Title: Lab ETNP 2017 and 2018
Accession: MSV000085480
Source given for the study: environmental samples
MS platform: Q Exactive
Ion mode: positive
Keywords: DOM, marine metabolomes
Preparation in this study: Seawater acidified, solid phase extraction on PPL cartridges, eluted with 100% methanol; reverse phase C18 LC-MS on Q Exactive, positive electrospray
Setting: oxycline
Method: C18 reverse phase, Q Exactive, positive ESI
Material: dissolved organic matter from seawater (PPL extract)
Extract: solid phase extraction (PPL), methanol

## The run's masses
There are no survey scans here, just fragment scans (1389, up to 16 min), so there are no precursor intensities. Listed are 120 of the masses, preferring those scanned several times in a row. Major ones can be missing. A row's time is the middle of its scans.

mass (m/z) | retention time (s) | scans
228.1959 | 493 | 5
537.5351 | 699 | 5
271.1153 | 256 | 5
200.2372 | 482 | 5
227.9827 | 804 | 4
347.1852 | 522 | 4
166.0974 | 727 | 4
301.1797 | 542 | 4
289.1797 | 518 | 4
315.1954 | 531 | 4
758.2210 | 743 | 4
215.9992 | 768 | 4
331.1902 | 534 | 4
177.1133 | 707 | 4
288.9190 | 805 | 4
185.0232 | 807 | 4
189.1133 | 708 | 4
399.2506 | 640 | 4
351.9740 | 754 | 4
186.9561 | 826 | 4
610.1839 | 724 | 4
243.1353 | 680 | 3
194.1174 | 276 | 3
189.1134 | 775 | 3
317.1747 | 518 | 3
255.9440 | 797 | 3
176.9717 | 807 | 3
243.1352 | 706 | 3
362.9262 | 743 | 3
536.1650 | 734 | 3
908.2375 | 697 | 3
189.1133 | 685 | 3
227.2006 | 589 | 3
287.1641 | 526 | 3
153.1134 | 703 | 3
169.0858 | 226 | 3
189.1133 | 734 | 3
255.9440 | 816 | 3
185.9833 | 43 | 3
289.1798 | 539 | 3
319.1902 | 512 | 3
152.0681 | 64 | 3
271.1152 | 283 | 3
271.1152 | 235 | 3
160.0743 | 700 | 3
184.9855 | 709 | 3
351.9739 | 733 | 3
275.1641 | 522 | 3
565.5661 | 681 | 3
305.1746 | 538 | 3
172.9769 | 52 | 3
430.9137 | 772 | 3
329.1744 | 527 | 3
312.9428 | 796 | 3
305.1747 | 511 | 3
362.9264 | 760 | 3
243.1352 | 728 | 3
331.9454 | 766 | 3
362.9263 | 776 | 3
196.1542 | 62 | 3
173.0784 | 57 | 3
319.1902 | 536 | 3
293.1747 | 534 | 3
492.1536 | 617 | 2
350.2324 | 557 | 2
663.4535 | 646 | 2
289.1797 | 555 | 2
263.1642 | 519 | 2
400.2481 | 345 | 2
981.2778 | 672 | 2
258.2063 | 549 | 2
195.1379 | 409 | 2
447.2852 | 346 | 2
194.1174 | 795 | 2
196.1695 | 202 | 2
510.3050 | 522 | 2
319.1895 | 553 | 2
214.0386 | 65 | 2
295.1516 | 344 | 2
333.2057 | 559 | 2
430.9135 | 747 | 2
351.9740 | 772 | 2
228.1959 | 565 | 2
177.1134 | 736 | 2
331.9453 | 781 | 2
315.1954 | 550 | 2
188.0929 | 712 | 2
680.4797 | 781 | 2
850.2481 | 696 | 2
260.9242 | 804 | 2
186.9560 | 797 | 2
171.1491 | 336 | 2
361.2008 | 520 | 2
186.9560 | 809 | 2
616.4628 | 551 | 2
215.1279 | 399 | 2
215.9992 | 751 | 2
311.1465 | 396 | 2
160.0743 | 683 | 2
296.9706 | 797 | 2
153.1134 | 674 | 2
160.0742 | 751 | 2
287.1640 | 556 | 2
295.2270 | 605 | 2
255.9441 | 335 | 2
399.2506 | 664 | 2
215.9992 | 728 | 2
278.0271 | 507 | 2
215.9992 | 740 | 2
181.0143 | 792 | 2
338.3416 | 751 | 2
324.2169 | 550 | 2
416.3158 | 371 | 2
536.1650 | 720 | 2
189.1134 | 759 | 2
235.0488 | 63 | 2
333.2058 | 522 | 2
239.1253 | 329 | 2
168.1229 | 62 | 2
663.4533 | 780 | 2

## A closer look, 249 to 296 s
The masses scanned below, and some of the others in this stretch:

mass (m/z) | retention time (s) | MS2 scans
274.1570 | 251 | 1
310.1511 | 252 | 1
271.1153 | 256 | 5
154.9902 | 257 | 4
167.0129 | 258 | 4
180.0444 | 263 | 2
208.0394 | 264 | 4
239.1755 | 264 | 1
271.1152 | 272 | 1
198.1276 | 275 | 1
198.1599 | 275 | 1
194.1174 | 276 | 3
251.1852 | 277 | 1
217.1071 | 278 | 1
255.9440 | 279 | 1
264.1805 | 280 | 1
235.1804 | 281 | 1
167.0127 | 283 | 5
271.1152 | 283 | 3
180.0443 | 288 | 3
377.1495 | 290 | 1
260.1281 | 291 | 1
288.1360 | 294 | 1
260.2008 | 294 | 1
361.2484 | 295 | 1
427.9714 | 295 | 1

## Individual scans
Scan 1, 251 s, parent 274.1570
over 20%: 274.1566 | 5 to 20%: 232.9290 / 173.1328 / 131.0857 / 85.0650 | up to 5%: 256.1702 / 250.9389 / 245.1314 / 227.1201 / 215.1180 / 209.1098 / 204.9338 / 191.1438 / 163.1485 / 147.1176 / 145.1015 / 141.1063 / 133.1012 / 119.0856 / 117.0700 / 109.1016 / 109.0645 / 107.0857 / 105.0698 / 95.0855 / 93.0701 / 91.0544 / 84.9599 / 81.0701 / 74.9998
Low-mass fragments fit 173.1328 C13H17+, 163.1485 C12H19+, 145.1015 C11H13+, 133.1012 C10H13+, 131.0857 C10H11+, 119.0856 C9H11+, 117.0700 C9H9+, 109.1016 C8H13+, 109.0645 C7H9O+, 107.0857 C8H11+, 105.0698 C8H9+, 95.0855 C7H11+, 93.0701 C7H9+, 91.0544 C7H7+, 85.0650 C5H9O+, 81.0701 C6H9+. No formula scored well. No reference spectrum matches.

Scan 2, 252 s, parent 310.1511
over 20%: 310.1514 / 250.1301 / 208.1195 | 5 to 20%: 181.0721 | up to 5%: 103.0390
Best ion formula, uncertain: C13H20N5O4+.
Peak formulas, by exact mass:
  181.0721 C7H9N4O2+ (C6H11NO2 lost)
  208.1195 C9H14N5O+ (C4H6O3 lost)
  250.1301 C11H16N5O2+ (C2H4O2 lost)
  310.1514 C13H20N5O4+ (precursor)

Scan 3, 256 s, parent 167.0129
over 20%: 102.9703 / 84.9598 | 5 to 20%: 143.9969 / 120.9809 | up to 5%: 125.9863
Likely inorganic or metal-containing ion.

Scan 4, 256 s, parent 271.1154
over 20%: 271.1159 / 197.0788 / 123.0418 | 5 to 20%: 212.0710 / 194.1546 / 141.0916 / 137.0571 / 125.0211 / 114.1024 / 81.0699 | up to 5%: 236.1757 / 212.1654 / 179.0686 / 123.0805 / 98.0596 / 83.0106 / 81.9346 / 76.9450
Best ion formula, uncertain: C11H20NaO6+.
Peak formulas, by exact mass:
  81.0699 C6H9+ (C5H11NaO6 lost)
  83.0106 C2H4NaO2+ (C9H16O4 lost)
  123.0418 C5H8NaO2+ (C6H12O4 lost)
  123.0805 C8H11O+
  125.0211 C4H6NaO3+ (C7H14O3 lost)
  137.0571 C6H10NaO2+ (C5H10O4 lost)
  141.0916 C8H13O2+ (C3H7NaO4 lost)
  179.0686 C8H12NaO3+ (C3H8O3 lost)
  197.0788 C8H14NaO4+ (C3H6O2 lost)
  271.1159 C11H20NaO6+ (precursor)

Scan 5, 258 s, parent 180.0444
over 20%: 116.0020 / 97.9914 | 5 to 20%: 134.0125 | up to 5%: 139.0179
Reads as calcium adduct ion (CaC6H10N3O+).

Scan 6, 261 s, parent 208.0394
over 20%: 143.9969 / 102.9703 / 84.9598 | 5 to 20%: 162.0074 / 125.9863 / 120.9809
Reads as calcium adduct ion (CaC7H10N3O2+).

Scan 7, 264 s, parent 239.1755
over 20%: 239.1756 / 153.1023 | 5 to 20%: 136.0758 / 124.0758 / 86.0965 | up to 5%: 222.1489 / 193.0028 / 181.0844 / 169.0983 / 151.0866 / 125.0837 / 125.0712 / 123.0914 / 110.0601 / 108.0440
C13H23N2O2+; most likely C13H22N2O2 as [M+H]+. No structure assigned.
Peak formulas, by exact mass:
  86.0965 C5H12N+ (C8H11NO2 lost)
  108.0440 C6H6NO+ (C7H17NO lost)
  110.0601 C6H8NO+ (C7H15NO lost)
  123.0914 C7H11N2+ (C6H12O2 lost)
  124.0758 C7H10NO+ (C6H13NO lost)
  125.0712 C6H9N2O+ (C7H14O lost)
  136.0758 C8H10NO+ (C5H13NO lost)
  151.0866 C8H11N2O+ (C5H12O lost)
  153.1023 C8H13N2O+ (C5H10O lost)
  222.1489 C13H20NO2+ (NH3 lost)
  239.1756 C13H23N2O2+ (precursor)

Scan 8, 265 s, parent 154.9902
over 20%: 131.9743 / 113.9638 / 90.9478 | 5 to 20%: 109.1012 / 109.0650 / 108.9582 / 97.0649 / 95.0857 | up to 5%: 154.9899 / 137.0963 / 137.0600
Reads as iron adduct ion (FeC4H7N2O+).

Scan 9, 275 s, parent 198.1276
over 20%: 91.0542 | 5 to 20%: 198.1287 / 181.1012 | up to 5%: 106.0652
Composition C14H16N+; not identified further. Likely class: Benzene and substituted derivatives.
Peak formulas, by exact mass:
  91.0542 C7H7+ (C7H9N lost)
  181.1012 C14H13+ (NH3 lost)
  198.1287 C14H16N+ (precursor)

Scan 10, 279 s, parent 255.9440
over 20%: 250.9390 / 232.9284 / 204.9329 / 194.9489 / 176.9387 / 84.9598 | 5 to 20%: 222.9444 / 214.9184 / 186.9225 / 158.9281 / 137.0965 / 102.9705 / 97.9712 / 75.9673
Likely inorganic or metal-containing ion.

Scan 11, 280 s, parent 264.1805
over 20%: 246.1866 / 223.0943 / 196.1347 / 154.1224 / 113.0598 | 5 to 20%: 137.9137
Best ion formula, uncertain: C12H26NO5+. This ion alone may not settle the call.
Peak formulas, by exact mass:
  113.0598 C6H9O2+
  154.1224 C9H16NO+

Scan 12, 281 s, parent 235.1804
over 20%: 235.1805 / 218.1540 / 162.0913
C14H23N2O+; most likely C14H22N2O as [M+H]+. No structure assigned.
Peak formulas, by exact mass:
  162.0913 C10H12NO+ (C4H11N lost)
  218.1540 C14H20NO+ (NH3 lost)
  235.1805 C14H23N2O+ (precursor)

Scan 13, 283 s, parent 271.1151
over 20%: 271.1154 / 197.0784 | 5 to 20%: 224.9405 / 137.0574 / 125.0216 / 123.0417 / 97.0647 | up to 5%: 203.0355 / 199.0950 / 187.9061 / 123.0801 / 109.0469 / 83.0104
Best ion formula, uncertain: C11H20NaO6+.
Peak formulas, by exact mass:
  83.0104 C2H4NaO2+ (C9H16O4 lost)
  97.0647 C6H9O+ (C5H11NaO5 lost)
  123.0417 C5H8NaO2+ (C6H12O4 lost)
  123.0801 C8H11O+
  125.0216 C4H6NaO3+ (C7H14O3 lost)
  137.0574 C6H10NaO2+ (C5H10O4 lost)
  197.0784 C8H14NaO4+ (C3H6O2 lost)
  199.0950 C8H16NaO4+ (C3H4O2 lost)
  271.1154 C11H20NaO6+ (precursor)

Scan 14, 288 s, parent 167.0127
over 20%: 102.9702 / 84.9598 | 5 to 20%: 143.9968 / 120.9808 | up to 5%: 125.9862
Likely inorganic or metal-containing ion.

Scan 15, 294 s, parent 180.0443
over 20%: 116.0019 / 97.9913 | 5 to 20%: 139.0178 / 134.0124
Reads as calcium adduct ion (CaC6H10N3O+).

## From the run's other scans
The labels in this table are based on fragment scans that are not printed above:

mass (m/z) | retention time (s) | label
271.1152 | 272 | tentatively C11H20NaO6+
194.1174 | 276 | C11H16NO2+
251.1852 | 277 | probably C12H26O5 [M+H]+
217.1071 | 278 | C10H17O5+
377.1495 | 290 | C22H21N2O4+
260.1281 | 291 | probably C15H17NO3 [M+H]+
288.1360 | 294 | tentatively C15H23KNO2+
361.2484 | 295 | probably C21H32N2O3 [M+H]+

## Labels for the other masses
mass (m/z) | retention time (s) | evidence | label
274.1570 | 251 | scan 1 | no label
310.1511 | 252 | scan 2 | tentatively C13H20N5O4+
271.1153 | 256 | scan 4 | tentatively C11H20NaO6+
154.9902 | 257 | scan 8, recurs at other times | probably an iron adduct ion (perhaps background, or a peak's tail)
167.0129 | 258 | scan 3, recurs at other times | probably an inorganic or metal-containing ion (perhaps background, or a peak's tail)
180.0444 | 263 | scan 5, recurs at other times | probably a calcium adduct ion (perhaps background, or a peak's tail)
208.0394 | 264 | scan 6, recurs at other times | probably a calcium adduct ion (perhaps background, or a peak's tail)
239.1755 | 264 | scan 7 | probably C13H22N2O2 [M+H]+
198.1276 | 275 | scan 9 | C14H16N+
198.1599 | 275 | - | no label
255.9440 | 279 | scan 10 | probably an inorganic or metal-containing ion
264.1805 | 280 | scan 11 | tentatively C12H26NO5+
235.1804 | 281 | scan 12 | probably C14H22N2O [M+H]+
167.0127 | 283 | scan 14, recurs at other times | probably an inorganic or metal-containing ion (perhaps background, or a peak's tail)
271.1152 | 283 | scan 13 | tentatively C11H20NaO6+
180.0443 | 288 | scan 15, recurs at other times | probably a calcium adduct ion (perhaps background, or a peak's tail)
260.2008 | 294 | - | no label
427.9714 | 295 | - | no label